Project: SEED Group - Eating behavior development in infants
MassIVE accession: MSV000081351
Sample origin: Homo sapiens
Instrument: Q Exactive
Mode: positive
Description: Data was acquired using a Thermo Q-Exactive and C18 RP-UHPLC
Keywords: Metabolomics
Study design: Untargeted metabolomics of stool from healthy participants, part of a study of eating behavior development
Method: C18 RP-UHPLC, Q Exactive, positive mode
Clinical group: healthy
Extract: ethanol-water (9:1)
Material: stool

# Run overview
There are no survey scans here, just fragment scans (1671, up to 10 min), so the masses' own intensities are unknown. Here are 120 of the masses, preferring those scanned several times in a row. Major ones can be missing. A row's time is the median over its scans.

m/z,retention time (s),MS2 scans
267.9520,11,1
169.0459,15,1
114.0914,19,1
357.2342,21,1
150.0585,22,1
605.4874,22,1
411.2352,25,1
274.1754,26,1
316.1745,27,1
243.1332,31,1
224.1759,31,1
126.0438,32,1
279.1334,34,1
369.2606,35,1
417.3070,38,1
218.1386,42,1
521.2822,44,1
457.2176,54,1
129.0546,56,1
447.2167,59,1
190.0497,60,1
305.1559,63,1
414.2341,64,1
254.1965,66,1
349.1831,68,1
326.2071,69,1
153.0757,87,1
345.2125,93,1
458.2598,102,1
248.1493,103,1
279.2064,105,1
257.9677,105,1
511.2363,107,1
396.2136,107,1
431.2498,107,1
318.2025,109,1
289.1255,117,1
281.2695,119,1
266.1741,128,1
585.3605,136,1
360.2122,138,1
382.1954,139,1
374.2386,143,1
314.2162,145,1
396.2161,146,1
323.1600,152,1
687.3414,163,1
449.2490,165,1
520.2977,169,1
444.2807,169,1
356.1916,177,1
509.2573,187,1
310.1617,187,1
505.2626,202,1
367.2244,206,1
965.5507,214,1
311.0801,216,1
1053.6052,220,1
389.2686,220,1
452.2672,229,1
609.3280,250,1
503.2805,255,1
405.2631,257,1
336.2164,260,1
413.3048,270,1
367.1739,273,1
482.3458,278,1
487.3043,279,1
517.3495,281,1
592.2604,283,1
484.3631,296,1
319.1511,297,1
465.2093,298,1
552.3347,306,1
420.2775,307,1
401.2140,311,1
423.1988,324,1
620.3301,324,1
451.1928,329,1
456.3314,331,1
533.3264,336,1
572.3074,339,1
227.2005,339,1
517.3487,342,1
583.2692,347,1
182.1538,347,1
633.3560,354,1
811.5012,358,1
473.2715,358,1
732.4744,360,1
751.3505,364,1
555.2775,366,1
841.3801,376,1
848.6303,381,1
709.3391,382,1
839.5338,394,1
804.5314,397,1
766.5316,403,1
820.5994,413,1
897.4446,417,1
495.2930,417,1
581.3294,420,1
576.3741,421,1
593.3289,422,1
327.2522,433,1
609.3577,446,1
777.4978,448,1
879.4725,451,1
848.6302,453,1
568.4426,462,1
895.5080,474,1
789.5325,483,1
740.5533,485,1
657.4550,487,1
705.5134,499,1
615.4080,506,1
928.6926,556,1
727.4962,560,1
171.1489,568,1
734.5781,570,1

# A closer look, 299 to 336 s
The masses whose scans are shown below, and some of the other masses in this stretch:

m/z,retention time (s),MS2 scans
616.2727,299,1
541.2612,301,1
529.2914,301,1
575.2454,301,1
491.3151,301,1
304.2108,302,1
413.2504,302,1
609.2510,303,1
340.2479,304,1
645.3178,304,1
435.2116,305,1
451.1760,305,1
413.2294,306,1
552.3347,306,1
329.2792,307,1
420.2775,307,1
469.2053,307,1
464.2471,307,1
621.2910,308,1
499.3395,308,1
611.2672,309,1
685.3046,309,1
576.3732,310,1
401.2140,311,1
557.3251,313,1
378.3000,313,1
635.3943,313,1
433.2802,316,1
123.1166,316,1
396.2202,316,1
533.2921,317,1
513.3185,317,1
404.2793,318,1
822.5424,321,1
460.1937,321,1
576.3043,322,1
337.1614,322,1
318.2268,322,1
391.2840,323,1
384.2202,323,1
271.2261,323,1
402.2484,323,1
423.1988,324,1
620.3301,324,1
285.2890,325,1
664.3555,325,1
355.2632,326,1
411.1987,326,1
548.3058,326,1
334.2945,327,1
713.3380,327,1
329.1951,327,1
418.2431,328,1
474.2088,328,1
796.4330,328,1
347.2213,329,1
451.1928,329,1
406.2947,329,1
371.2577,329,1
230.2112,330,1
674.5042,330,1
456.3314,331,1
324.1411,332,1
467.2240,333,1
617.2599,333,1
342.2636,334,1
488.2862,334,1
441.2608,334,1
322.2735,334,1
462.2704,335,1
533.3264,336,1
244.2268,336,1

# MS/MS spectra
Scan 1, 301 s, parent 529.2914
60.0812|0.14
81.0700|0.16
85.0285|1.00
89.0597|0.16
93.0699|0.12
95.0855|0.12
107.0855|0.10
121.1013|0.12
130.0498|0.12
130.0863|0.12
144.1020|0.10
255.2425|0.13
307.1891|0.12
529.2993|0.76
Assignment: Low-mass fragments fit 130.0498 C5H8NO3+, 121.1013 C9H13+, 107.0855 C8H11+, 95.0855 C7H11+, 93.0699 C7H9+, 89.0597 C4H9O2+, 85.0285 C4H5O2+, 81.0700 C6H9+, 60.0812 C3H10N+. Ranked ion formulas (unconfirmed): C29H41N2O7+, score 0.12. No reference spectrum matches.

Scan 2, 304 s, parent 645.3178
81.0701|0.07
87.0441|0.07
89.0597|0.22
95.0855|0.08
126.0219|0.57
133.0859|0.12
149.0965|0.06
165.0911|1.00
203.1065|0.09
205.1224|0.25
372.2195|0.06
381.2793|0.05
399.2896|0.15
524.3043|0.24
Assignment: Low-mass fragments fit 149.0965 C10H13O+, 95.0855 C7H11+, 89.0597 C4H9O2+, 87.0441 C4H7O2+, 81.0701 C6H9+. No confident formula. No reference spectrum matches.

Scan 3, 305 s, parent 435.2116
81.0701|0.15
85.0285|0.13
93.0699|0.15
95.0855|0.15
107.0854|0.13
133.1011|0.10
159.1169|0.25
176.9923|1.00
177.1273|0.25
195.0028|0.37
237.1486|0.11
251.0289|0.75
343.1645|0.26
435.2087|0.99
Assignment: Low-mass fragments fit 159.1169 C12H15+, 107.0854 C8H11+, 95.0855 C7H11+, 93.0699 C7H9+, 85.0285 C4H5O2+, 81.0701 C6H9+. No confident formula. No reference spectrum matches.

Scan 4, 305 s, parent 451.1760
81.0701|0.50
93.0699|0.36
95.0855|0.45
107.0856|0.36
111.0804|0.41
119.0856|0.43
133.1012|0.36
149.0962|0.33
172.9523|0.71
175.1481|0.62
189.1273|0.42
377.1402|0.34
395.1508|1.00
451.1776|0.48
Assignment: Low-mass fragments fit 119.0856 C9H11+, 107.0856 C8H11+, 95.0855 C7H11+, 93.0699 C7H9+, 81.0701 C6H9+. No confident formula. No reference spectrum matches.

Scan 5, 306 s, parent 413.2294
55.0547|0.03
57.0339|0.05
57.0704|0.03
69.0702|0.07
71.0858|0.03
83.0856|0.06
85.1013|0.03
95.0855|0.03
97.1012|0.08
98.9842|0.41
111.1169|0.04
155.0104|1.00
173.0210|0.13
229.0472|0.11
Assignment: A weak lead: LPG O-12:1, C18H37O8P, [M+H]+. Estimated probability 0.82.
Peak formulas, by exact mass:
- m/z 57.0339 C3H5O+
- m/z 69.0702 C5H9+
- m/z 83.0856 C6H11+
- m/z 97.1012 C7H13+
- m/z 98.9842 H4O4P+
- m/z 111.1169 C8H15+
- m/z 155.0104 C3H8O5P+
- m/z 173.0210 C3H10O6P+
- m/z 229.0472 C6H14O7P+

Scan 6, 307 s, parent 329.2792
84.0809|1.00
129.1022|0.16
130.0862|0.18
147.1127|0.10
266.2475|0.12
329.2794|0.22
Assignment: [M+H]+ of C18H36N2O3; a weak lead is Lauroyl Lysine, CCCCCCCCCCCC(=O)NCCCCC(N)C(=O)O or something close to it. Estimated probability 0.65. Class: Carboxylic acids and derivatives.
Peak formulas, by exact mass:
- m/z 84.0809 C5H10N+
- m/z 129.1022 C6H13N2O+
- m/z 130.0862 C6H12NO2+
- m/z 147.1127 C6H15N2O2+
- m/z 266.2475 C17H32NO+
- m/z 329.2794 C18H37N2O3+ precursor

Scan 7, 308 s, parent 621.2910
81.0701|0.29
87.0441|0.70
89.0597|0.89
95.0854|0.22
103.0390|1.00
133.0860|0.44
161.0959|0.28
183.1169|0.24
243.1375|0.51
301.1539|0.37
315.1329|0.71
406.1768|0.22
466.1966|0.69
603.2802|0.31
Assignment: Ion C33H41N4O8+, likely [M+H]+ of C33H40N4O8; structure open. Estimated probability 0.88. Class: Tetrapyrroles and derivatives. A better scan would help confirm this.
Peak formulas, by exact mass:
- m/z 81.0701 C6H9+
- m/z 87.0441 C4H7O2+
- m/z 95.0854 C7H11+
- m/z 103.0390 C4H7O3+
- m/z 161.0959 C11H13O+
- m/z 183.1169 C14H15+
- m/z 243.1375 C16H19O2+
- m/z 301.1539 C17H21N2O3+
- m/z 315.1329 C17H19N2O4+
- m/z 406.1768 C23H24N3O4+
- m/z 466.1966 C25H28N3O6+
- m/z 603.2802 C33H39N4O7+

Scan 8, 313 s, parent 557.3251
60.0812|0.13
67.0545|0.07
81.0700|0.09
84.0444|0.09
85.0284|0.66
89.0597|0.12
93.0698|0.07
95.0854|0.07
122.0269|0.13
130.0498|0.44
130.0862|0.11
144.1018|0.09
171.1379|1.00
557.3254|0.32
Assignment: Low-mass fragments fit 130.0498 C5H8NO3+, 95.0854 C7H11+, 93.0698 C7H9+, 89.0597 C4H9O2+, 85.0284 C4H5O2+, 84.0444 C4H6NO+, 81.0700 C6H9+, 67.0545 C5H7+, 60.0812 C3H10N+. Ranked ion formulas (unconfirmed): C28H49N2O7S+, score 0.09. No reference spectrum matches.

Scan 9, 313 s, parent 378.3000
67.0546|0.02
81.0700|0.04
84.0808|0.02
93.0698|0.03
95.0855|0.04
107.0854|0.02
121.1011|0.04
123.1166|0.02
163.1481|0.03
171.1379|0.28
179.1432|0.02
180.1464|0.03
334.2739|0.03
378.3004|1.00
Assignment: Ranked ion formulas (unconfirmed): C23H40NO3+, score 0.83. Top candidate: [M+H]+ of C23H39NO3. Under C23H40NO3+: fragments: 334.2739 C21H36NO2+, 179.1432 C12H19O+, 171.1379 C10H19O2+, 163.1481 C12H19+, 123.1166 C9H15+, 121.1011 C9H13+, 107.0854 C8H11+, 95.0855 C7H11+, 93.0698 C7H9+, 84.0808 C5H10N+, 81.0700 C6H9+, 67.0546 C5H7+. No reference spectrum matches.

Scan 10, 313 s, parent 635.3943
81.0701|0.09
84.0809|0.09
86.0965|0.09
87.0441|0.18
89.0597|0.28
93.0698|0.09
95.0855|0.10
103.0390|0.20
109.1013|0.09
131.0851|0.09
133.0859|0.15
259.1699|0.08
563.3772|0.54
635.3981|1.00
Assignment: Low-mass fragments fit 131.0851 C10H11+, 109.1013 C8H13+, 103.0390 C4H7O3+, 95.0855 C7H11+, 93.0698 C7H9+, 89.0597 C4H9O2+, 87.0441 C4H7O2+, 86.0965 C5H12N+, 84.0809 C5H10N+, 81.0701 C6H9+. No confident formula. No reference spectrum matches.

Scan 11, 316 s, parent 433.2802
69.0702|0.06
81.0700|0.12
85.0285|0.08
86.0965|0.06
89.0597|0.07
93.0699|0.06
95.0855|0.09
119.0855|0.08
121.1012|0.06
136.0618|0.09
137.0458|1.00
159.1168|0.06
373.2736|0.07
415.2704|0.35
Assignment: Ion C23H37N4O4+, likely [M+H]+ of C23H36N4O4; structure open. Estimated probability 0.75.
Peak formulas, by exact mass:
- m/z 69.0702 C5H9+
- m/z 81.0700 C6H9+
- m/z 85.0285 C4H5O2+
- m/z 86.0965 C5H12N+
- m/z 93.0699 C7H9+
- m/z 95.0855 C7H11+
- m/z 119.0855 C9H11+
- m/z 121.1012 C9H13+
- m/z 137.0458 C5H5N4O+
- m/z 159.1168 C12H15+
- m/z 415.2704 C23H35N4O3+

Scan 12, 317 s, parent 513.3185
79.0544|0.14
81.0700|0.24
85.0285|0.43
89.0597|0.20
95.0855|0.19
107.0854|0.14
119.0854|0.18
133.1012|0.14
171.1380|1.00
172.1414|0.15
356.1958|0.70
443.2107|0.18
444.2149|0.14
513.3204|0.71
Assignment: Ion formula probably C29H46NaO6+. This ion alone may not settle the call. Estimated probability 0.64.
Peak formulas, by exact mass:
- m/z 79.0544 C6H7+
- m/z 81.0700 C6H9+
- m/z 85.0285 C4H5O2+
- m/z 95.0855 C7H11+
- m/z 107.0854 C8H11+
- m/z 119.0854 C9H11+
- m/z 171.1380 C10H19O2+
- m/z 356.1958 C20H29NaO4+•
- m/z 513.3204 C29H46NaO6+ precursor

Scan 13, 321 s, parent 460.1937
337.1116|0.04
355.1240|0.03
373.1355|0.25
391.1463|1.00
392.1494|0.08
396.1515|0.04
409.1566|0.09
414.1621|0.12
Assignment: Ranked ion formulas (unconfirmed): C17H35NO11P+, score 0.09. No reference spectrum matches.

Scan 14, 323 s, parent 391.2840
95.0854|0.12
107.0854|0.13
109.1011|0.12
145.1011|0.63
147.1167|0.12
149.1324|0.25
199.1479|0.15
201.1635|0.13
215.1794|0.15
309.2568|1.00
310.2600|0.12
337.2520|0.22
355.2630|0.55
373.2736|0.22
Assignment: Putatively 12-Ketolithocholic acid (C24H38O4, [M+H]+): CC(CCC(=O)O)C1CCC2C3CCC4CC(O)CCC4(C)C3CC(=O)C12C.
Peak formulas, by exact mass:
- m/z 95.0854 C7H11+
- m/z 107.0854 C8H11+
- m/z 109.1011 C8H13+
- m/z 145.1011 C11H13+
- m/z 147.1167 C11H15+
- m/z 149.1324 C11H17+
- m/z 199.1479 C15H19+
- m/z 201.1635 C15H21+
- m/z 215.1794 C16H23+
- m/z 309.2568 C23H33+
- m/z 337.2520 C24H33O+
- m/z 355.2630 C24H35O2+
- m/z 373.2736 C24H37O3+

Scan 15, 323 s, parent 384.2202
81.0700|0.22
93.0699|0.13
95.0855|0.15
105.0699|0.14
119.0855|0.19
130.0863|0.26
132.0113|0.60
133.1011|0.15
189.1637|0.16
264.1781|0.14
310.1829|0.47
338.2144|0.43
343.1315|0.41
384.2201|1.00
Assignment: Ion C20H34NO4S+, likely [M+H]+ of C20H33NO4S; structure open. Estimated probability 0.95.
Peak formulas, by exact mass:
- m/z 81.0700 C6H9+
- m/z 93.0699 C7H9+
- m/z 95.0855 C7H11+
- m/z 105.0699 C8H9+
- m/z 119.0855 C9H11+
- m/z 130.0863 C6H12NO2+
- m/z 132.0113 C4H6NO2S+
- m/z 189.1637 C14H21+
- m/z 264.1781 C16H26NS+
- m/z 310.1829 C17H28NO2S+
- m/z 338.2144 C19H32NO2S+
- m/z 384.2201 C20H34NO4S+ precursor

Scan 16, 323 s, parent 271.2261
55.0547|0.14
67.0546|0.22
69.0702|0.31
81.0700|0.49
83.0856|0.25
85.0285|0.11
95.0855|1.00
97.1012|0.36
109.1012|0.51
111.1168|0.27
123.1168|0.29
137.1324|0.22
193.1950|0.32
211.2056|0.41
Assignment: Ion formula C16H31O3+; adduct and structure open. Estimated probability 1.00. Class: Fatty Acyls.
Peak formulas, by exact mass:
- m/z 55.0547 C4H7+
- m/z 67.0546 C5H7+
- m/z 69.0702 C5H9+
- m/z 81.0700 C6H9+
- m/z 83.0856 C6H11+
- m/z 85.0285 C4H5O2+
- m/z 95.0855 C7H11+
- m/z 97.1012 C7H13+
- m/z 109.1012 C8H13+
- m/z 111.1168 C8H15+
- m/z 123.1168 C9H15+
- m/z 137.1324 C10H17+
- m/z 193.1950 C14H25+
- m/z 211.2056 C14H27O+

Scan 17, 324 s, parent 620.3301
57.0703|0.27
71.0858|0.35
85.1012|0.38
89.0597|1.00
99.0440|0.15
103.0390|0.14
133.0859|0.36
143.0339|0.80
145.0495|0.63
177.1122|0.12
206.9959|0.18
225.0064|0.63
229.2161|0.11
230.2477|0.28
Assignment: Ion formula C26H54NO13S+; adduct and structure open. Estimated probability 0.96. Class: Fatty Acyls.
Peak formulas, by exact mass:
- m/z 57.0703 C4H9+
- m/z 71.0858 C5H11+
- m/z 85.1012 C6H13+
- m/z 89.0597 C4H9O2+
- m/z 99.0440 C5H7O2+
- m/z 103.0390 C4H7O3+
- m/z 143.0339 C6H7O4+
- m/z 145.0495 C6H9O4+
- m/z 177.1122 C8H17O4+
- m/z 206.9959 C6H7O6S+
- m/z 225.0064 C6H9O7S+
- m/z 229.2161 C14H29O2+
- m/z 230.2477 C14H32NO+

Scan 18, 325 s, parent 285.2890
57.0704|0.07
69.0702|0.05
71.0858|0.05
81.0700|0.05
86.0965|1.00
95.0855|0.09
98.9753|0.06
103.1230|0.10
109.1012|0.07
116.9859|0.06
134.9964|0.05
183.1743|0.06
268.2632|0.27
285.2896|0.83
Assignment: Ion C17H37N2O+, likely [M+H]+ of C17H36N2O; structure open. Estimated probability 0.84.
Peak formulas, by exact mass:
- m/z 57.0704 C4H9+
- m/z 69.0702 C5H9+
- m/z 71.0858 C5H11+
- m/z 81.0700 C6H9+
- m/z 86.0965 C5H12N+
- m/z 95.0855 C7H11+
- m/z 103.1230 C5H15N2+
- m/z 109.1012 C8H13+
- m/z 183.1743 C12H23O+
- m/z 268.2632 C17H34NO+
- m/z 285.2896 C17H37N2O+ precursor

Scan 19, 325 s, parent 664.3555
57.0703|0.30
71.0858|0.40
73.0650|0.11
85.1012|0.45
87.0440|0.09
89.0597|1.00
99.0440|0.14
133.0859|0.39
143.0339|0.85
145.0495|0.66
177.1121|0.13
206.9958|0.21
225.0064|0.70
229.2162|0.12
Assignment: Ion C28H58NO14S+, likely [M+NH4]+ of C28H54O14S; structure open. Estimated probability 0.93. Class: Fatty Acyls.
Possible structures for C28H54O14S [M+NH4]+ (probability):
- 0.05 CCCCCCCCCCOCCOCCOCCOCCOCCOCCOCCOC(=O)CC(C(=O)O)S(=O)(=O)O (in silico)
- 0.05 CCCCCCCCCCOCCOCCOCCOCCOCCOCCOCCOC(=O)C(CC(=O)O)S(=O)(=O)O (in silico)
- 0.90 none of these
Peak formulas, by exact mass:
- m/z 57.0703 C4H9+
- m/z 71.0858 C5H11+
- m/z 73.0650 C4H9O+
- m/z 85.1012 C6H13+
- m/z 87.0440 C4H7O2+
- m/z 89.0597 C4H9O2+
- m/z 99.0440 C5H7O2+
- m/z 143.0339 C6H7O4+
- m/z 145.0495 C6H9O4+
- m/z 177.1121 C8H17O4+
- m/z 206.9958 C6H7O6S+
- m/z 225.0064 C6H9O7S+
- m/z 229.2162 C14H29O2+

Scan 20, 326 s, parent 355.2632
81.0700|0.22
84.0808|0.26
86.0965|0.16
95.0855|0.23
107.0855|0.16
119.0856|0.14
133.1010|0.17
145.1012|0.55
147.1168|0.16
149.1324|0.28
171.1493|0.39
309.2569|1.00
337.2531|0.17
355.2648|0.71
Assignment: Elutes with scan 14, and together they fit one molecule, C24H38O4, as [M+H]+ there and [M+H-2H2O]+ here. Without that clue: Precursor loses H2O to 337.2531, CH2O2 to 309.2569. Low-mass fragments fit 149.1324 C11H17+, 147.1168 C11H15+, 145.1012 C11H13+, 119.0856 C9H11+, 107.0855 C8H11+, 95.0855 C7H11+, 86.0965 C5H12N+, 84.0808 C5H10N+, 81.0700 C6H9+. No confident formula. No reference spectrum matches.

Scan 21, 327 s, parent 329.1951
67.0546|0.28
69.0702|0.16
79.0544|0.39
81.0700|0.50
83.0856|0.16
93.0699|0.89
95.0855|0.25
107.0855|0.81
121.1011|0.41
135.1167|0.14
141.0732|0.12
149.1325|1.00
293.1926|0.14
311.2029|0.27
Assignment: Ion C17H29O6+, likely [M+H]+ of C17H28O6; structure open. Estimated probability 0.94.
Peak formulas, by exact mass:
- m/z 67.0546 C5H7+
- m/z 69.0702 C5H9+
- m/z 79.0544 C6H7+
- m/z 81.0700 C6H9+
- m/z 83.0856 C6H11+
- m/z 93.0699 C7H9+
- m/z 95.0855 C7H11+
- m/z 107.0855 C8H11+
- m/z 121.1011 C9H13+
- m/z 135.1167 C10H15+
- m/z 149.1325 C11H17+

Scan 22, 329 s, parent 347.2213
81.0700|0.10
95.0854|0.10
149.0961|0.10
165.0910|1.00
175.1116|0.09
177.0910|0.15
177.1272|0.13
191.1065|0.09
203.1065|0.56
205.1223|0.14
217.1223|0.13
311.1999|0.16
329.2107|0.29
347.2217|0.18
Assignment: Ion C21H31O4+, likely [M+H]+ of C21H30O4; structure open. Estimated probability 0.96.
Possible structures for C21H30O4 [M+H]+ (probability):
- 0.13 Cc1c(C)c2c(c(C)c1O)C=CC(C)(CCCC(C)CCC(=O)O)O2 (in silico)
- 0.87 none of these
Peak formulas, by exact mass:
- m/z 81.0700 C6H9+
- m/z 95.0854 C7H11+
- m/z 149.0961 C10H13O+
- m/z 165.0910 C10H13O2+
- m/z 175.1116 C12H15O+
- m/z 177.0910 C11H13O2+
- m/z 177.1272 C12H17O+
- m/z 191.1065 C12H15O2+
- m/z 203.1065 C13H15O2+
- m/z 205.1223 C13H17O2+
- m/z 217.1223 C14H17O2+
- m/z 311.1999 C21H27O2+
- m/z 329.2107 C21H29O3+
- m/z 347.2217 C21H31O4+ precursor

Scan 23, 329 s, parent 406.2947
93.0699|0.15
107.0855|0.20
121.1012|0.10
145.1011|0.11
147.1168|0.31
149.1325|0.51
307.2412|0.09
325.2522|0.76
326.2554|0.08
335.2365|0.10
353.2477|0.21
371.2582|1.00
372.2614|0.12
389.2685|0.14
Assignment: Ion formula C24H40NO4+; adduct and structure open. Estimated probability 1.00. Class: Steroids and steroid derivatives.
Peak formulas, by exact mass:
- m/z 93.0699 C7H9+
- m/z 107.0855 C8H11+
- m/z 121.1012 C9H13+
- m/z 145.1011 C11H13+
- m/z 147.1168 C11H15+
- m/z 149.1325 C11H17+
- m/z 307.2412 C23H31+
- m/z 325.2522 C23H33O+
- m/z 335.2365 C24H31O+
- m/z 353.2477 C24H33O2+
- m/z 371.2582 C24H35O3+
- m/z 389.2685 C24H37O4+

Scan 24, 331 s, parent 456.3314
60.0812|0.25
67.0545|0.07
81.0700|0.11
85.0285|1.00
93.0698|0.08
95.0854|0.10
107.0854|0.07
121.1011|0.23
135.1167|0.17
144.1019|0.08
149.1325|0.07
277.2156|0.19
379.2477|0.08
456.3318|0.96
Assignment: Lipid: CAR 18:2;O2 (C25H45NO6, [M+H]+).
Peak formulas, by exact mass:
- m/z 60.0812 C3H10N+
- m/z 67.0545 C5H7+
- m/z 81.0700 C6H9+
- m/z 85.0285 C4H5O2+
- m/z 93.0698 C7H9+
- m/z 95.0854 C7H11+
- m/z 107.0854 C8H11+
- m/z 121.1011 C9H13+
- m/z 135.1167 C10H15+
- m/z 144.1019 C7H14NO2+
- m/z 149.1325 C11H17+
- m/z 277.2156 C18H29O2+
- m/z 379.2477 C22H35O5+
- m/z 456.3318 C25H46NO6+ precursor

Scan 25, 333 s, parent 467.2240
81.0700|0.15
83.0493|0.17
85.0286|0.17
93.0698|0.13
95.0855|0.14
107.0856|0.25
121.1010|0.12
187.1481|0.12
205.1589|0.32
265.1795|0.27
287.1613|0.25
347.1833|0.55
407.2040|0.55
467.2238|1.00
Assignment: Ion C22H36NaO9+, likely [M+Na]+ of C22H36O9; structure open. Estimated probability 0.87.
Peak formulas, by exact mass:
- m/z 81.0700 C6H9+
- m/z 83.0493 C5H7O+
- m/z 85.0286 C4H5O2+
- m/z 93.0698 C7H9+
- m/z 95.0855 C7H11+
- m/z 107.0856 C8H11+
- m/z 121.1010 C9H13+
- m/z 187.1481 C14H19+
- m/z 205.1589 C14H21O+
- m/z 265.1795 C16H25O3+
- m/z 287.1613 C16H24NaO3+
- m/z 407.2040 C20H32NaO7+
- m/z 467.2238 C22H36NaO9+ precursor

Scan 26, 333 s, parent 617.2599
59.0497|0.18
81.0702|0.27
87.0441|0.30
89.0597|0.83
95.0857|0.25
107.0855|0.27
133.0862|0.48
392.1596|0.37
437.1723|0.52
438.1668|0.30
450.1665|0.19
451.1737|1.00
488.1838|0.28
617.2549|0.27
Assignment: Low-mass fragments fit 107.0855 C8H11+, 95.0857 C7H11+, 89.0597 C4H9O2+, 87.0441 C4H7O2+, 81.0702 C6H9+, 59.0497 C3H7O+. No confident formula. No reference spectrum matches.

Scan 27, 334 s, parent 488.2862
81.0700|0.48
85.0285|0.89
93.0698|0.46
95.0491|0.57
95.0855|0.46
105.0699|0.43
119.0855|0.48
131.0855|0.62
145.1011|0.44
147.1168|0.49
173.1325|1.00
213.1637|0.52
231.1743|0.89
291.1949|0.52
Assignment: Ion formula C24H42NO9+; adduct and structure open. Estimated probability 0.97.
Peak formulas, by exact mass:
- m/z 81.0700 C6H9+
- m/z 85.0285 C4H5O2+
- m/z 93.0698 C7H9+
- m/z 95.0491 C6H7O+
- m/z 95.0855 C7H11+
- m/z 105.0699 C8H9+
- m/z 119.0855 C9H11+
- m/z 131.0855 C10H11+
- m/z 145.1011 C11H13+
- m/z 147.1168 C11H15+
- m/z 173.1325 C13H17+
- m/z 213.1637 C16H21+
- m/z 231.1743 C16H23O+
- m/z 291.1949 C18H27O3+

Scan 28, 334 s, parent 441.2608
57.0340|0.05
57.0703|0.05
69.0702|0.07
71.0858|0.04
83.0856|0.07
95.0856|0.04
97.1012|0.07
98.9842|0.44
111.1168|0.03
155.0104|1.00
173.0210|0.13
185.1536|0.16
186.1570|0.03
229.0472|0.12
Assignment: A weak lead: LPG O-14:1, C20H41O8P, [M+H]+. Estimated probability 0.63.
Peak formulas, by exact mass:
- m/z 57.0340 C3H5O+
- m/z 57.0703 C4H9+
- m/z 69.0702 C5H9+
- m/z 83.0856 C6H11+
- m/z 97.1012 C7H13+
- m/z 98.9842 H4O4P+
- m/z 155.0104 C3H8O5P+
- m/z 173.0210 C3H10O6P+
- m/z 185.1536 C11H21O2+
- m/z 229.0472 C6H14O7P+

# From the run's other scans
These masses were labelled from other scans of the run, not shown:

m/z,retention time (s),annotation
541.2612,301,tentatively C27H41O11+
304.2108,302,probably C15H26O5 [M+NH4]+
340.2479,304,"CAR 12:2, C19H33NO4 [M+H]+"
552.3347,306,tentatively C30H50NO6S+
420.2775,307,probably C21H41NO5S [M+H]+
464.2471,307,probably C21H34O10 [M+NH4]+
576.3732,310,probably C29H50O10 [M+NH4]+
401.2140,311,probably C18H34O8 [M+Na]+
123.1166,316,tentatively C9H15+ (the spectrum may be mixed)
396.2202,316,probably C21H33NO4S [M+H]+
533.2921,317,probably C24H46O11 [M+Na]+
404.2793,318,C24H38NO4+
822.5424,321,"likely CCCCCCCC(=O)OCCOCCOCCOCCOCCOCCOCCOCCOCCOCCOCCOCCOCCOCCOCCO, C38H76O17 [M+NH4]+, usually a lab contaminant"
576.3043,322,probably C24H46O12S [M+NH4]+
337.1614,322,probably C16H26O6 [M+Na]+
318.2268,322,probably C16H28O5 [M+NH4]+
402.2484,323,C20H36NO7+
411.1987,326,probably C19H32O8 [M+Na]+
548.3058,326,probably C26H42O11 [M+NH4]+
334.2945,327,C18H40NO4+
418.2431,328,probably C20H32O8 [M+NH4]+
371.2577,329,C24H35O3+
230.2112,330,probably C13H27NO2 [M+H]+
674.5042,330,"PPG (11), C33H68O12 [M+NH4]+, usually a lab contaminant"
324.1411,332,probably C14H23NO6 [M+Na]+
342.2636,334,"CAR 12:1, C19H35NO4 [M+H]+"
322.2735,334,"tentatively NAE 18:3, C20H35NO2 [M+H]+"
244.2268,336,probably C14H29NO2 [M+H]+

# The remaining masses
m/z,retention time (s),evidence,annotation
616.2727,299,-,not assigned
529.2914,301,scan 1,not assigned
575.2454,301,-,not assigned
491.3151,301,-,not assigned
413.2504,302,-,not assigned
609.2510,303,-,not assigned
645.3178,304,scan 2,not assigned
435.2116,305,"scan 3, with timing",probably [M+Na]+ of the molecule that gives 413.2294 (tentatively LPG O-12:1)
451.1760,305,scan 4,not assigned
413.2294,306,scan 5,"tentatively LPG O-12:1, C18H37O8P [M+H]+"
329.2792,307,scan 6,"tentatively Lauroyl Lysine or an isomer, C18H36N2O3 [M+H]+"
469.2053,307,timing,probably [M+Na]+ of the molecule that gives 464.2471 (C21H34O10)
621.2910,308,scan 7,probably C33H40N4O8 [M+H]+
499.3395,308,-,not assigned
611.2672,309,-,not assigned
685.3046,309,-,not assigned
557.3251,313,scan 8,not assigned
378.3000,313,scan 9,not assigned
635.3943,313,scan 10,not assigned
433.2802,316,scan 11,probably C23H36N4O4 [M+H]+
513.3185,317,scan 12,tentatively C29H46NaO6+
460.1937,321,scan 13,not assigned
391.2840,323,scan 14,"putatively 12-Ketolithocholic acid, C24H38O4 [M+H]+"
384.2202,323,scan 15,probably C20H33NO4S [M+H]+
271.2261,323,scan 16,C16H31O3+
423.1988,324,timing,probably [M+Na]+ of the molecule that gives 418.2431 (C20H32O8)
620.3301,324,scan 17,C26H54NO13S+
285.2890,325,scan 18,probably C17H36N2O [M+H]+
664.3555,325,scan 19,probably C28H54O14S [M+NH4]+
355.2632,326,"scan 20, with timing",probably [M+H-2H2O]+ of the molecule that gives 391.2840 (putatively 12-Ketolithocholic acid)
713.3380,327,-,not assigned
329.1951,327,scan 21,probably C17H28O6 [M+H]+
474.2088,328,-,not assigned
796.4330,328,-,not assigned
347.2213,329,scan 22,probably C21H30O4 [M+H]+
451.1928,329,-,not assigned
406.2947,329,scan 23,C24H40NO4+
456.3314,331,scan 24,"CAR 18:2;O2, C25H45NO6 [M+H]+"
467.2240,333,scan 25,probably C22H36O9 [M+Na]+
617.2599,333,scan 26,not assigned
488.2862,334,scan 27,C24H42NO9+
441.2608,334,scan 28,"tentatively LPG O-14:1, C20H41O8P [M+H]+"
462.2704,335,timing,probably [M+NH4]+ of the molecule that gives 467.2240 (C22H36O9)
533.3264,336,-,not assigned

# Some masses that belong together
- At 306 s, 2 masses probably come from one molecule, tentatively LPG O-12:1 (C18H37O8P): 413.2294 [M+H]+ and 435.2116 [M+Na]+.
- At 307 s, 2 masses probably come from one molecule, C21H34O10: 464.2471 [M+NH4]+ and 469.2053 [M+Na]+.
- At 323 s, 2 masses probably come from one molecule, putatively 12-Ketolithocholic acid (C24H38O4): 391.2840 [M+H]+ and 355.2632 [M+H-2H2O]+.
- At 328 s, 2 masses probably come from one molecule, C20H32O8: 418.2431 [M+NH4]+ and 423.1988 [M+Na]+.
- At 333 s, 2 masses probably come from one molecule, C22H36O9: 467.2240 [M+Na]+ and 462.2704 [M+NH4]+.